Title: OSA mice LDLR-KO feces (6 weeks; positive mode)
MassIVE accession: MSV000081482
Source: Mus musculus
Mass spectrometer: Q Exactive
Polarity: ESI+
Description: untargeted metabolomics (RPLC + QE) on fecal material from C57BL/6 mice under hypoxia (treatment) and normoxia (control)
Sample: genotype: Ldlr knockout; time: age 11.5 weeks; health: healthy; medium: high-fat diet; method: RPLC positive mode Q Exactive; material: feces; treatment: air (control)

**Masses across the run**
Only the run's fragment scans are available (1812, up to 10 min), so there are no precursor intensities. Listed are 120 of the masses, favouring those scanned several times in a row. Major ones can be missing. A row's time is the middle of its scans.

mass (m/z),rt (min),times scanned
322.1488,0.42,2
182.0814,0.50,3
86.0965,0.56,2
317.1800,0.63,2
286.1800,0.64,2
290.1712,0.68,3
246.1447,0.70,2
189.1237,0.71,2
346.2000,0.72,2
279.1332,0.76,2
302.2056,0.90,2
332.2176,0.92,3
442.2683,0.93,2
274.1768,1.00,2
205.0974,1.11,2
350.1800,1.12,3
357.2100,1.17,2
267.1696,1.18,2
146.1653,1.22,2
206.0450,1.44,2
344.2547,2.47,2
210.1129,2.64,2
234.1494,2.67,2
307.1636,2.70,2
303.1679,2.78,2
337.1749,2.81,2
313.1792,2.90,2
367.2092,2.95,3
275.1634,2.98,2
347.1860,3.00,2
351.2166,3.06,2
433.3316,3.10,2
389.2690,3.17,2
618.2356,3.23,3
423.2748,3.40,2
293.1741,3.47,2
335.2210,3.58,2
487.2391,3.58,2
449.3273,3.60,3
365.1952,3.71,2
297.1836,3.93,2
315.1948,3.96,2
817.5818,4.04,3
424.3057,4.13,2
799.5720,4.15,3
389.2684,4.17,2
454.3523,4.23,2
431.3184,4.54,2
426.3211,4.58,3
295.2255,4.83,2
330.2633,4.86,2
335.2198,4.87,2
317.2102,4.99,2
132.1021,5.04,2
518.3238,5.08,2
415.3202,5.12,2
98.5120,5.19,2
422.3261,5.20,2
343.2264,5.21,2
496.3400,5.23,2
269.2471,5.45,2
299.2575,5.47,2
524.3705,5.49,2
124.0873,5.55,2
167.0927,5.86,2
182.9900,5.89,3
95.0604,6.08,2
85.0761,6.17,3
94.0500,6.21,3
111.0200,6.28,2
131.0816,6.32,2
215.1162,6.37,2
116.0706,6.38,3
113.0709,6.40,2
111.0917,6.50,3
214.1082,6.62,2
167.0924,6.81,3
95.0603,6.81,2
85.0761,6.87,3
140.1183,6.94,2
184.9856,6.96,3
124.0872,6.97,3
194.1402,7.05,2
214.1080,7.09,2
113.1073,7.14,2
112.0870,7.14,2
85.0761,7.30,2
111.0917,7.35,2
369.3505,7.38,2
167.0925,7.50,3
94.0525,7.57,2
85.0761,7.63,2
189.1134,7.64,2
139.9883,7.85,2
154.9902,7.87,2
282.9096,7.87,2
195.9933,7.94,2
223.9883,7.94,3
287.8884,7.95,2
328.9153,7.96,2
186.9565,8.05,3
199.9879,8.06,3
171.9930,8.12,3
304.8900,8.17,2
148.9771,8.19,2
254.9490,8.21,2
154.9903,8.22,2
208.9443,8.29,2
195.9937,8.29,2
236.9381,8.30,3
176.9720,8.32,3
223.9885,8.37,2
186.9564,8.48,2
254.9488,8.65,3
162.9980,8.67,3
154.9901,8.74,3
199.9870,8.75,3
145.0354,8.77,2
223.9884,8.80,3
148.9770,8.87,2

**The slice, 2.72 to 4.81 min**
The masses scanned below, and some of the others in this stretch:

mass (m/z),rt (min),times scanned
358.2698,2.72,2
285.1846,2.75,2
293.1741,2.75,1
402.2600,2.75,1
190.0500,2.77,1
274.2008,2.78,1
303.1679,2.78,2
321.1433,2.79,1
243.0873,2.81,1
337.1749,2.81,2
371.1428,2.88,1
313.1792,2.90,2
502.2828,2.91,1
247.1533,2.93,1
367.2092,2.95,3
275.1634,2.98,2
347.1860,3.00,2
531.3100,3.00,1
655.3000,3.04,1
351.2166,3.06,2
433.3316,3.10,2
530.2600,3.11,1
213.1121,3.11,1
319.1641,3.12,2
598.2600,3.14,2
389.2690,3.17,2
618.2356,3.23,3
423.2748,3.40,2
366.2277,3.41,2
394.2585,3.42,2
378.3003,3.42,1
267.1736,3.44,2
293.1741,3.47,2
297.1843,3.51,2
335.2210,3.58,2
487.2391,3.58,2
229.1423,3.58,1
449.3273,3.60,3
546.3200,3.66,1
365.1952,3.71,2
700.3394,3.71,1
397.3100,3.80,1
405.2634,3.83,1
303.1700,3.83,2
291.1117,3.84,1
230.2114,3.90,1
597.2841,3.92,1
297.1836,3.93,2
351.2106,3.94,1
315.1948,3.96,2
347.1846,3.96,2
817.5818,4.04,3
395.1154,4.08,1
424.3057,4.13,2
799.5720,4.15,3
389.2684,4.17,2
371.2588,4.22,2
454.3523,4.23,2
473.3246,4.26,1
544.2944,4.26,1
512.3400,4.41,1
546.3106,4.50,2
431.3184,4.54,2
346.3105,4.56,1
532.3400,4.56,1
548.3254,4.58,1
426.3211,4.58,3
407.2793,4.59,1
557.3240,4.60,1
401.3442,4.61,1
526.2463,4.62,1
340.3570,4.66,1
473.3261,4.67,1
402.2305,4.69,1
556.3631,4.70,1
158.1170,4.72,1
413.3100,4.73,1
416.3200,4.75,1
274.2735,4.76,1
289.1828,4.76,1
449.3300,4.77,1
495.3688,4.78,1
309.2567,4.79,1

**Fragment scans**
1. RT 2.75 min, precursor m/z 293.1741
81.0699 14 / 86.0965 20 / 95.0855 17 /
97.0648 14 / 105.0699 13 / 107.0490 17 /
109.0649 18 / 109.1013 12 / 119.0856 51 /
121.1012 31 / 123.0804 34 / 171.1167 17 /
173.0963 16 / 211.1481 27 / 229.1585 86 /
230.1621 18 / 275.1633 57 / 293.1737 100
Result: Formula only (level 4): ion C17H25O4+; adduct uncertain.
Peaks:
  81.0699 C6H9+
  95.0855 C7H11+
  97.0648 C6H9O+
  105.0699 C8H9+
  107.0490 C7H7O+
  109.0649 C7H9O+
  109.1013 C8H13+
  119.0856 C9H11+
  121.1012 C9H13+
  123.0804 C8H11O+
  171.1167 C13H15+
  173.0963 C12H13O+
  211.1481 C16H19+
  229.1585 C16H21O+ loss of CH2O2 + H2O
  275.1633 C17H23O3+ loss of H2O
  293.1737 C17H25O4+ precursor

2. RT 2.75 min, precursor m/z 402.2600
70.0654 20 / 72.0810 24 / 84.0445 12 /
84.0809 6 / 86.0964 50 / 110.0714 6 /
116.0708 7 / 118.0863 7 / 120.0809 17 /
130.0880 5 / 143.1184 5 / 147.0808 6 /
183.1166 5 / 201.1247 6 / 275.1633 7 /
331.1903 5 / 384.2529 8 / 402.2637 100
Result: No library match. Candidate ion formulas, none certain: C19H36N3O6+ 0.63. The first would be C19H35N3O6 as [M+H]+. Under C19H36N3O6+: peaks explained: 275.1633 C17H23O3+, 201.1247 C9H17N2O3+, 183.1166 C14H15+, 147.0808 C10H11O+, 143.1184 C7H15N2O+, 120.0809 C8H10N+, 118.0863 C5H12NO2+, 116.0708 C5H10NO2+, 110.0714 C5H8N3+, 86.0964 C5H12N+, 84.0809 C5H10N+, 84.0445 C4H6NO+, 72.0810 C4H10N+, 70.0654 C4H8N+.

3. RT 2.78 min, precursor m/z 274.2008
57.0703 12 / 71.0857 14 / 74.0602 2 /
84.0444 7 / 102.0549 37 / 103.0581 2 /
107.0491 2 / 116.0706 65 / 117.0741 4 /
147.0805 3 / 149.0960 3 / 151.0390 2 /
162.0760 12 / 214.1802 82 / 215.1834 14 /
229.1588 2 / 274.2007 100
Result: Likely formula C14H27NO4 ([M+H]+, ion C14H28NO4+). Class: Carboxylic acids and derivatives.
Peaks:
  57.0703 C4H9+
  71.0857 C5H11+
  84.0444 C4H6NO+
  102.0549 C4H8NO2+
  116.0706 C5H10NO2+
  162.0760 C6H12NO4+
  214.1802 C12H24NO2+ loss of C2H4O2
  274.2007 C14H28NO4+ precursor

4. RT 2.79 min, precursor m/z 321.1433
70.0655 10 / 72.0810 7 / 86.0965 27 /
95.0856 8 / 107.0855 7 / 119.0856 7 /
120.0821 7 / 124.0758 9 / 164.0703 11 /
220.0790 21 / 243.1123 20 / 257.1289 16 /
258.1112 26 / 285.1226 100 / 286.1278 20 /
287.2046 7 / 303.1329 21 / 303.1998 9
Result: Composition C16H21N2O5+; not identified further.
Peaks:
  70.0655 C4H8N+
  72.0810 C4H10N+
  86.0965 C5H12N+
  95.0856 C7H11+
  107.0855 C8H11+
  119.0856 C9H11+
  124.0758 C7H10NO+
  164.0703 C9H10NO2+
  243.1123 C14H15N2O2+ loss of C2H6O3
  257.1289 C15H17N2O2+ loss of CH2O2 + H2O
  258.1112 C15H16NO3+ loss of CH5NO2
  285.1226 C16H17N2O3+ loss of 2 H2O
  303.1329 C16H19N2O4+ loss of H2O

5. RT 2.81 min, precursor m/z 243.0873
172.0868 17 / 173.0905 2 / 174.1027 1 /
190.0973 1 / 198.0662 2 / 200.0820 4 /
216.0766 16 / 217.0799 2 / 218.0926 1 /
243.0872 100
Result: [M+H]+ of lumichrome (C12H10N4O2); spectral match. Cc1cc2nc3[nH]c(=O)[nH]c(=O)c3nc2cc1C. Compound class: Organoheterocyclic compounds / Pteridines and derivatives.
Peaks:
  172.0868 C10H10N3+ loss of C2HNO2
  198.0662 C11H8N3O+ loss of CH3NO
  200.0820 C11H10N3O+ loss of HNCO
  216.0766 C11H10N3O2+ loss of HCN
  243.0872 C12H11N4O2+ precursor

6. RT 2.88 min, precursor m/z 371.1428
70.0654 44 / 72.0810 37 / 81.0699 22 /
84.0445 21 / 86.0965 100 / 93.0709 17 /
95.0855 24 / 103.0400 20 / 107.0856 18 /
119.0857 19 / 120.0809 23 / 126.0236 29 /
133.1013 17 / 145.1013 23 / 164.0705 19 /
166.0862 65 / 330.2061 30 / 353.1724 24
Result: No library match. Candidate ion formulas, none certain: C14H24N2NaO8+ 0.14; C20H23N2O3S+ 0.14. By mass alone: 145.1013 C11H13+, 133.1013 C10H13+, 120.0809 C8H10N+, 119.0857 C9H11+, 107.0856 C8H11+, 103.0400 C4H7O3+, 95.0855 C7H11+, 93.0709 C7H9+, 86.0965 C5H12N+, 84.0445 C4H6NO+, 81.0699 C6H9+, 72.0810 C4H10N+, 70.0654 C4H8N+.

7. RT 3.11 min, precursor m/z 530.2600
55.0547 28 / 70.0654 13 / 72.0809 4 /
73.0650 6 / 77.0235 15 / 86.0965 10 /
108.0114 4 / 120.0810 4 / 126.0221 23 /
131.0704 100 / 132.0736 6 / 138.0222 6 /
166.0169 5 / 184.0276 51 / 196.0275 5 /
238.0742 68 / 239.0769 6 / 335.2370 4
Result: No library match. No formula scored well. By mass alone: 86.0965 C5H12N+, 77.0235 C2H5O3+, 70.0654 C4H8N+, 55.0547 C4H7+.

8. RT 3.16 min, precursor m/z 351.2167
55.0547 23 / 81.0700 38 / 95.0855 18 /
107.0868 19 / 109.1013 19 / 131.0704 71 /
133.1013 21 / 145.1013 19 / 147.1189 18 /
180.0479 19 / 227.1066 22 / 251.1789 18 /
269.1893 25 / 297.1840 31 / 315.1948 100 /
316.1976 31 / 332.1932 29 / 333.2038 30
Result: Likely formula C20H30O5 ([M+H]+, ion C20H31O5+).
Peaks:
  55.0547 C4H7+
  81.0700 C6H9+
  95.0855 C7H11+
  109.1013 C8H13+
  131.0704 C6H11O3+
  133.1013 C10H13+
  145.1013 C11H13+
  251.1789 C19H23+
  269.1893 C19H25O+
  297.1840 C20H25O2+ loss of 3 H2O
  315.1948 C20H27O3+ loss of 2 H2O

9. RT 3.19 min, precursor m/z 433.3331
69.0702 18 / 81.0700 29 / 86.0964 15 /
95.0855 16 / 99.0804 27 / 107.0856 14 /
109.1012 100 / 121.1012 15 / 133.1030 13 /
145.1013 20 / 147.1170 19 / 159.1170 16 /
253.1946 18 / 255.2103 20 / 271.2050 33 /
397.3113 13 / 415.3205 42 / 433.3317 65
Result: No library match. No formula scored well. Losses from the precursor: 2 H2O to 397.3113. By mass alone: 159.1170 C12H15+, 147.1170 C11H15+, 145.1013 C11H13+, 121.1012 C9H13+, 109.1012 C8H13+, 107.0856 C8H11+, 95.0855 C7H11+, 86.0964 C5H12N+, 81.0700 C6H9+, 69.0702 C5H9+.

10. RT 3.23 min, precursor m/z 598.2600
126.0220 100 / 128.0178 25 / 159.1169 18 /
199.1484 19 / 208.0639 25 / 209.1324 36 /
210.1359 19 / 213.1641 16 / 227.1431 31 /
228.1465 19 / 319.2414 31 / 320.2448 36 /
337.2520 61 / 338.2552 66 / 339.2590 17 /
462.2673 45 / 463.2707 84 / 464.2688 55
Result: Likely formula C26H45NO10S2 ([M+H]+, ion C26H46NO10S2+). What was isolated is the M+2 isotope of that ion.

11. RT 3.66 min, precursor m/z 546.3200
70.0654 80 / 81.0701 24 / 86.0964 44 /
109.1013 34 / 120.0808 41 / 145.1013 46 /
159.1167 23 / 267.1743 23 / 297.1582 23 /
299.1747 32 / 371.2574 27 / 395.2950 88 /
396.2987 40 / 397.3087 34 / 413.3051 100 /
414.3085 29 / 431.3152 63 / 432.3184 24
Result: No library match. No formula scored well. By mass alone: 159.1167 C12H15+, 145.1013 C11H13+, 120.0808 C8H10N+, 109.1013 C8H13+, 86.0964 C5H12N+, 81.0701 C6H9+, 70.0654 C4H8N+.

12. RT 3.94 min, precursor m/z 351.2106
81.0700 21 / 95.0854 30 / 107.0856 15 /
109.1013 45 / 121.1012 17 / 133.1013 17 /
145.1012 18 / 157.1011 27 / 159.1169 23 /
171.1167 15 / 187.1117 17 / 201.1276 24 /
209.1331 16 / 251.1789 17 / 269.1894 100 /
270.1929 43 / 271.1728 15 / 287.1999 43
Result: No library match. No formula scored well. By mass alone: 171.1167 C13H15+, 159.1169 C12H15+, 157.1011 C12H13+, 145.1012 C11H13+, 133.1013 C10H13+, 121.1012 C9H13+, 109.1013 C8H13+, 107.0856 C8H11+, 95.0854 C7H11+, 81.0700 C6H9+.

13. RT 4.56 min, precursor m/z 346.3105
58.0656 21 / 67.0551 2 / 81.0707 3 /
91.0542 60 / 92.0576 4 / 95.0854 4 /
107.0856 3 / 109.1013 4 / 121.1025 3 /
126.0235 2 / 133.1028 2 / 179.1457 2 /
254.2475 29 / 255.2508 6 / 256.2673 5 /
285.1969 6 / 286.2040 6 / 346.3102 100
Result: [M]+ of C23H40NO; a weak lead is CC(=O)CCCCCCCCCCCC[N+](C)(C)Cc1ccccc1 or something close to it. Class: Benzene and substituted derivatives.
Peaks:
  58.0656 C3H8N+
  81.0707 C6H9+
  91.0542 C7H7+
  95.0854 C7H11+
  107.0856 C8H11+
  109.1013 C8H13+
  254.2475 C16H32NO+ loss of C7H8
  346.3102 C23H40NO+ precursor

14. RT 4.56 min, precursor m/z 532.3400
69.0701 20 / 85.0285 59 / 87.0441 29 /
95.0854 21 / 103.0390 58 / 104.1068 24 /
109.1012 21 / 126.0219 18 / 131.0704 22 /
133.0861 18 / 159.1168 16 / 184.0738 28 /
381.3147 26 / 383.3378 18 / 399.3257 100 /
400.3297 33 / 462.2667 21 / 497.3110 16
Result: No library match. No formula scored well. By mass alone: 159.1168 C12H15+, 109.1012 C8H13+, 104.1068 C5H14NO+, 103.0390 C4H7O3+, 95.0854 C7H11+, 87.0441 C4H7O2+, 85.0285 C4H5O2+, 69.0701 C5H9+.

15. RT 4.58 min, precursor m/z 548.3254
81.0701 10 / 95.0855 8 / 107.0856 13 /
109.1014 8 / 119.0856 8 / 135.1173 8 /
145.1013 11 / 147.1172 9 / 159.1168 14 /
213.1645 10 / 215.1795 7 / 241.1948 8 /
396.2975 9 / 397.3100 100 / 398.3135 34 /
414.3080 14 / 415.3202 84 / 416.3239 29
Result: Likely formula C27H46O8S ([M+NH4]+, ion C27H50NO8S+).

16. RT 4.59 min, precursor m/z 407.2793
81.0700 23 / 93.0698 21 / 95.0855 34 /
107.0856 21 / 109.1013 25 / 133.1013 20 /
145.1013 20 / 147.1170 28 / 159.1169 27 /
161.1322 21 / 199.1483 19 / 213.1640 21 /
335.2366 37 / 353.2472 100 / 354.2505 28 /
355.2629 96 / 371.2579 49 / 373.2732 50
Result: Likely formula C24H38O5 ([M+H]+, ion C24H39O5+). Class: Steroids and steroid derivatives.
Peaks:
  81.0700 C6H9+
  93.0698 C7H9+
  95.0855 C7H11+
  107.0856 C8H11+
  109.1013 C8H13+
  133.1013 C10H13+
  145.1013 C11H13+
  147.1170 C11H15+
  159.1169 C12H15+
  161.1322 C12H17+
  199.1483 C15H19+
  213.1640 C16H21+
  335.2366 C24H31O+
  353.2472 C24H33O2+ loss of 3 H2O
  371.2579 C24H35O3+ loss of 2 H2O
Candidates for C24H38O5 [M+H]+, with the chance of each:
  3-Dehydrocholic acid, CC(CCC(=O)O)C1CCC2C3C(O)CC4CC(=O)CCC4(C)C3CC(O)C12C (18%)
  6alpha,7alpha-Dihydroxy-3-oxo-5beta-cholan-24-oic Acid, CC(CCC(=O)O)C1CCC2C3C(O)C(O)C4CC(=O)CCC4(C)C3CCC12C (8%)
  CC(CCC(=O)O)C1CCC2C3C(O)CC4CC(O)CCC4(C)C3C(=O)CC12C (4%)
  CC(CCC(=O)O)C1CC(=O)C2C3CCC4CC(O)CCC4(C)C3CC(O)C12C (3%)
  not listed (67%)

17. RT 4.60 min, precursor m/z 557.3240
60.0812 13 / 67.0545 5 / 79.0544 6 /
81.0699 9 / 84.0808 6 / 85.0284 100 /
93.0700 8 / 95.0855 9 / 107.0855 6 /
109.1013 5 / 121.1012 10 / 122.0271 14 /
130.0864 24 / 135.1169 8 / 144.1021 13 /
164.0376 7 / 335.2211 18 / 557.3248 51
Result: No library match. No formula scored well. By mass alone: 135.1169 C10H15+, 121.1012 C9H13+, 109.1013 C8H13+, 107.0855 C8H11+, 95.0855 C7H11+, 93.0700 C7H9+, 85.0284 C4H5O2+, 84.0808 C5H10N+, 81.0699 C6H9+, 79.0544 C6H7+, 67.0545 C5H7+, 60.0812 C3H10N+.

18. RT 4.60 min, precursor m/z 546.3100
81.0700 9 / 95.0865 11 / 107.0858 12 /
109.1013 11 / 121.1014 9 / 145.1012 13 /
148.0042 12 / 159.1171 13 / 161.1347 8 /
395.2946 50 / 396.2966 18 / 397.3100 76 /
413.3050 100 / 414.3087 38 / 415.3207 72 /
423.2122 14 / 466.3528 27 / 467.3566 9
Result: Best ion formula, uncertain: C27H48NO8S+. A better scan would help confirm this.

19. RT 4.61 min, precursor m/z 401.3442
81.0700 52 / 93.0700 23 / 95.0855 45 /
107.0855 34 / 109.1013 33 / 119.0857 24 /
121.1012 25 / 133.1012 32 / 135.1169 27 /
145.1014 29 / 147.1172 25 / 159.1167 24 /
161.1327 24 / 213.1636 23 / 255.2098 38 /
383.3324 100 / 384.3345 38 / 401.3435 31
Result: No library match. Candidate ion formulas, none certain: C24H49O2S+ 0.10. Losses from the precursor: H2O to 383.3324. By mass alone: 161.1327 C12H17+, 159.1167 C12H15+, 147.1172 C11H15+, 145.1014 C11H13+, 135.1169 C10H15+, 133.1012 C10H13+, 121.1012 C9H13+, 119.0857 C9H11+, 109.1013 C8H13+, 107.0855 C8H11+, 95.0855 C7H11+, 93.0700 C7H9+, 81.0700 C6H9+.

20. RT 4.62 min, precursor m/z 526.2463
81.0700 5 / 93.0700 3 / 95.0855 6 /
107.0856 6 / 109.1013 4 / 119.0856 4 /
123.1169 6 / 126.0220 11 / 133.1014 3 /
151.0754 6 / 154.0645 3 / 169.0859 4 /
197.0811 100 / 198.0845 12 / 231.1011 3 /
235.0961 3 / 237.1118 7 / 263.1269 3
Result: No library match. No formula scored well. By mass alone: 123.1169 C9H15+, 107.0856 C8H11+, 95.0855 C7H11+.

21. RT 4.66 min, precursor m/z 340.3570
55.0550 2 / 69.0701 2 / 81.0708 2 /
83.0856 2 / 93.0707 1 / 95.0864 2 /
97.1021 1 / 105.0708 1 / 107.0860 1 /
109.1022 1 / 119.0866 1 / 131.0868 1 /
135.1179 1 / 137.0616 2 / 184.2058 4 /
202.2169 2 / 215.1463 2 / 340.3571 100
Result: Likely formula C22H45NO ([M+H]+, ion C22H46NO+).
Peaks:
  55.0550 C4H7+
  69.0701 C5H9+
  81.0708 C6H9+
  83.0856 C6H11+
  93.0707 C7H9+
  95.0864 C7H11+
  97.1021 C7H13+
  107.0860 C8H11+
  109.1022 C8H13+
  135.1179 C10H15+
  184.2058 C12H26N+
  202.2169 C12H28NO+
  340.3571 C22H46NO+ precursor

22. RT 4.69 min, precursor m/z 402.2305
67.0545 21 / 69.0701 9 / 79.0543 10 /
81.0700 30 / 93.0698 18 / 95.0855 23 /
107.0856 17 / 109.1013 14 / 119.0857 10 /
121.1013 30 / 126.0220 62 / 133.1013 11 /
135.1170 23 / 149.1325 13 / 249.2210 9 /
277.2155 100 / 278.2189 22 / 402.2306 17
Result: Tentatively the lipid FA 18:3;O amide of taurine (C20H35NO5S, [M+H]+).
Peaks:
  67.0545 C5H7+
  69.0701 C5H9+
  79.0543 C6H7+
  81.0700 C6H9+
  93.0698 C7H9+
  95.0855 C7H11+
  107.0856 C8H11+
  109.1013 C8H13+
  119.0857 C9H11+
  121.1013 C9H13+
  126.0220 C2H8NO3S+
  133.1013 C10H13+
  135.1170 C10H15+
  149.1325 C11H17+
  249.2210 C17H29O+
  277.2155 C18H29O2+
  402.2306 C20H36NO5S+ precursor

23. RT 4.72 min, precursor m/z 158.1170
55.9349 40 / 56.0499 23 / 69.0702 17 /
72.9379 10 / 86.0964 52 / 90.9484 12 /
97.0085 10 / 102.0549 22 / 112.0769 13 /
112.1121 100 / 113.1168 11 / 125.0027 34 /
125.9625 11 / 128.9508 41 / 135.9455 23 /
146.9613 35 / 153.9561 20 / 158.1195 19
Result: Likely formula C8H15NO2 ([M+H]+, ion C8H16NO2+).

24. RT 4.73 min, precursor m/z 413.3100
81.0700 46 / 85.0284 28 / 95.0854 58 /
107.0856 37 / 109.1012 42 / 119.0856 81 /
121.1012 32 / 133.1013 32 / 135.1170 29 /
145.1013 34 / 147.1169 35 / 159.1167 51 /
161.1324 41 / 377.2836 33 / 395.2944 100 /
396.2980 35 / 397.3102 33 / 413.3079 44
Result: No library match. No formula scored well. By mass alone: 161.1324 C12H17+, 159.1167 C12H15+, 147.1169 C11H15+, 145.1013 C11H13+, 135.1170 C10H15+, 133.1013 C10H13+, 121.1012 C9H13+, 119.0856 C9H11+, 109.1012 C8H13+, 107.0856 C8H11+, 95.0854 C7H11+, 85.0284 C4H5O2+, 81.0700 C6H9+.

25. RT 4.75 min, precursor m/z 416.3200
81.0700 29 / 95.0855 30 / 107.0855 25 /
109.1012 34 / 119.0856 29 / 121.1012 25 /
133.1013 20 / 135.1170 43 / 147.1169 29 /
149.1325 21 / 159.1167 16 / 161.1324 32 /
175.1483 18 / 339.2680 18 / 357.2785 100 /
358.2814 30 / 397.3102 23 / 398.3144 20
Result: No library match. No formula scored well. By mass alone: 161.1324 C12H17+, 159.1167 C12H15+, 149.1325 C11H17+, 147.1169 C11H15+, 135.1170 C10H15+, 133.1013 C10H13+, 121.1012 C9H13+, 119.0856 C9H11+, 109.1012 C8H13+, 107.0855 C8H11+, 95.0855 C7H11+, 81.0700 C6H9+.

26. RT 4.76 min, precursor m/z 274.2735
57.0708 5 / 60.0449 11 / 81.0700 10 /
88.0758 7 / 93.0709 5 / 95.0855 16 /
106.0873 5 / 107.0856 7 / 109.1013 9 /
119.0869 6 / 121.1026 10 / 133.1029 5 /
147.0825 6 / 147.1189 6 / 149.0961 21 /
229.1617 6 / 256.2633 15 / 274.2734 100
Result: Best ion formula, uncertain: C16H36NO2+.
Peaks:
  57.0708 C4H9+
  60.0449 C2H6NO+
  81.0700 C6H9+
  88.0758 C4H10NO+
  93.0709 C7H9+
  95.0855 C7H11+
  106.0873 C4H12NO2+
  107.0856 C8H11+
  109.1013 C8H13+
  256.2633 C16H34NO+ loss of H2O
  274.2734 C16H36NO2+ precursor
Candidates for C16H35NO2 [M+H]+, with the chance of each:
  Lauryldiethanolamine, CCCCCCCCCCCCN(CCO)CCO (15%)
  not listed (85%)

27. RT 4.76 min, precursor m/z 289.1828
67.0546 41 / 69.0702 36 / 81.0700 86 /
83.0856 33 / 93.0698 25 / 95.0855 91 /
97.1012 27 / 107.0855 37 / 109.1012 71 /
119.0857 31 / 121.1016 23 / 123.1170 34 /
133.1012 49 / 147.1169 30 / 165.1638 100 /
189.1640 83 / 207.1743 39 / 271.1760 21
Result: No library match. Candidate ion formulas, none certain: C15H29O3S+ 0.58. Under C15H29O3S+: fragment formulas: 207.1743 C14H23O+, 189.1640 C14H21+, 165.1638 C12H21+, 147.1169 C11H15+, 133.1012 C10H13+, 123.1170 C9H15+, 121.1016 C9H13+, 119.0857 C9H11+, 109.1012 C8H13+, 107.0855 C8H11+, 97.1012 C7H13+, 95.0855 C7H11+, 93.0698 C7H9+, 83.0856 C6H11+, 81.0700 C6H9+, 69.0702 C5H9+, 67.0546 C5H7+.

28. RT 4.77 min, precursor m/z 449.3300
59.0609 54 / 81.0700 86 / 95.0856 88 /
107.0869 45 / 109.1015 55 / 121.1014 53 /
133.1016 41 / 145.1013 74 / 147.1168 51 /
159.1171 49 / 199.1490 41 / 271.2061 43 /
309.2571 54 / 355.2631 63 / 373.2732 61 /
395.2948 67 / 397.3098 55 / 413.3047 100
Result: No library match. No formula scored well. By mass alone: 159.1171 C12H15+, 147.1168 C11H15+, 145.1013 C11H13+, 133.1016 C10H13+, 121.1014 C9H13+, 109.1015 C8H13+, 95.0856 C7H11+, 81.0700 C6H9+, 59.0609 C2H7N2+.

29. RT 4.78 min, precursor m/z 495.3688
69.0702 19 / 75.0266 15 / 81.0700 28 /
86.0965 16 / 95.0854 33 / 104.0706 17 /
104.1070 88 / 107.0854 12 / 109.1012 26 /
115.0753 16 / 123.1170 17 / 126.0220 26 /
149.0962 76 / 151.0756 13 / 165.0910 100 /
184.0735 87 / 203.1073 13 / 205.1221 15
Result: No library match. No formula scored well. By mass alone: 123.1170 C9H15+, 109.1012 C8H13+, 107.0854 C8H11+, 104.1070 C5H14NO+, 104.0706 C4H10NO2+, 95.0854 C7H11+, 86.0965 C5H12N+, 81.0700 C6H9+, 69.0702 C5H9+.

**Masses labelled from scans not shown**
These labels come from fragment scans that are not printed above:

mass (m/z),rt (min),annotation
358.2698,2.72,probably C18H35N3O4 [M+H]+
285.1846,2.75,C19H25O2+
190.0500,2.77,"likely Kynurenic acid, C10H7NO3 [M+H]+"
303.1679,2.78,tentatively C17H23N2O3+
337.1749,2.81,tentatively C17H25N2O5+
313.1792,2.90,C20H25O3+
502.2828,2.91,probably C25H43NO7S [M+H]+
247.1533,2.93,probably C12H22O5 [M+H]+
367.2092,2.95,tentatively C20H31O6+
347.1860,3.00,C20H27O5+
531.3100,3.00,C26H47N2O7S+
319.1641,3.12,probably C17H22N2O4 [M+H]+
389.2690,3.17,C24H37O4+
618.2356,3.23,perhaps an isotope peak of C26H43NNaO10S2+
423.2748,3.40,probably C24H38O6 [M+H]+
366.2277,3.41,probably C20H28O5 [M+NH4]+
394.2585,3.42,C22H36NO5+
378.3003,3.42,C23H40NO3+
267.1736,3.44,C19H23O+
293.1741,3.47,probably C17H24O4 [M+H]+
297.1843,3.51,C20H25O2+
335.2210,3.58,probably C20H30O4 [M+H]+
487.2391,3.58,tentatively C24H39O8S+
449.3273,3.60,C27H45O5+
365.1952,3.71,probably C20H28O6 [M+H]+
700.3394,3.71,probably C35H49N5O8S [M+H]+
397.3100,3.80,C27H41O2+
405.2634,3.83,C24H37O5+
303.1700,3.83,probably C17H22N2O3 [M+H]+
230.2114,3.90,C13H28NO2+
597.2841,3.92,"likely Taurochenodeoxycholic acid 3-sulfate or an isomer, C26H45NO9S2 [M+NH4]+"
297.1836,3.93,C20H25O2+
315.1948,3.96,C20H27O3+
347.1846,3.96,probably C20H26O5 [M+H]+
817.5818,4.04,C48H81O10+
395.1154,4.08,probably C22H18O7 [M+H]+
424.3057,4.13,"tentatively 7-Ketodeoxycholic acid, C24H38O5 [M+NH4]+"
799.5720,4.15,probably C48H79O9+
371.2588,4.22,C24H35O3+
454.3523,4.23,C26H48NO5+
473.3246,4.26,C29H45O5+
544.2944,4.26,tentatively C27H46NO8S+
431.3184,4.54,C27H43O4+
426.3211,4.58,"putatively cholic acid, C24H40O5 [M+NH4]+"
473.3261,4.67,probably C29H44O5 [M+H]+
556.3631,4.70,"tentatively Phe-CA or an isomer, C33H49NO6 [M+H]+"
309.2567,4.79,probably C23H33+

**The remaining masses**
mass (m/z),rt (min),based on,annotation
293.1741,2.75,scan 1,C17H25O4+
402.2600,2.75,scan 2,unknown
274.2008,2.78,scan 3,probably C14H27NO4 [M+H]+
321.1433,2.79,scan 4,C16H21N2O5+
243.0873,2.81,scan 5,"putatively lumichrome, C12H10N4O2 [M+H]+"
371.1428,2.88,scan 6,unknown
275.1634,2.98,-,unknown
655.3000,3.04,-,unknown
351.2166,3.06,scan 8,probably C20H30O5 [M+H]+
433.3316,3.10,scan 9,unknown
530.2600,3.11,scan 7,unknown
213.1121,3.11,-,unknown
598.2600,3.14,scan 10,perhaps an isotope peak of C26H46NO10S2+
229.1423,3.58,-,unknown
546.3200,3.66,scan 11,unknown
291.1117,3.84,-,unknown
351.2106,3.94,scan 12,unknown
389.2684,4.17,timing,probably [M+H-H2O]+ of the molecule that gives 424.3057 (tentatively 7-Ketodeoxycholic acid)
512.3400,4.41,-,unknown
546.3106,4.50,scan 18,tentatively C27H48NO8S+
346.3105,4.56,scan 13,"tentatively CC(=O)CCCCCCCCCCCC[N+](C)(C)Cc1ccccc1 or an isomer, C23H40NO [M]+, usually a lab contaminant"
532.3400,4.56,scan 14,unknown
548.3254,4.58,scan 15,probably C27H46O8S [M+NH4]+
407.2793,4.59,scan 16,probably C24H38O5 [M+H]+
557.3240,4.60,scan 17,unknown
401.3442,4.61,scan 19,unknown
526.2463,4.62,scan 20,unknown
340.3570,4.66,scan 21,probably C22H45NO [M+H]+
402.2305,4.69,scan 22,"tentatively FA 18:3;O amide of taurine, C20H35NO5S [M+H]+"
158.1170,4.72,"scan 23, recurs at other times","probably C8H15NO2 [M+H]+ (perhaps background, or a peak's tail)"
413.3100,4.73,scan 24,unknown
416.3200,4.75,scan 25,unknown
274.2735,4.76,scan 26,tentatively C16H36NO2+
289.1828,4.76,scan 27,unknown
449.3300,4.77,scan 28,unknown
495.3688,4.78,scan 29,unknown

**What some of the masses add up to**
- At 4.13 min, 2 masses probably come from one molecule, tentatively 7-Ketodeoxycholic acid (C24H38O5): 424.3057 [M+NH4]+ and 389.2684 [M+H-H2O]+.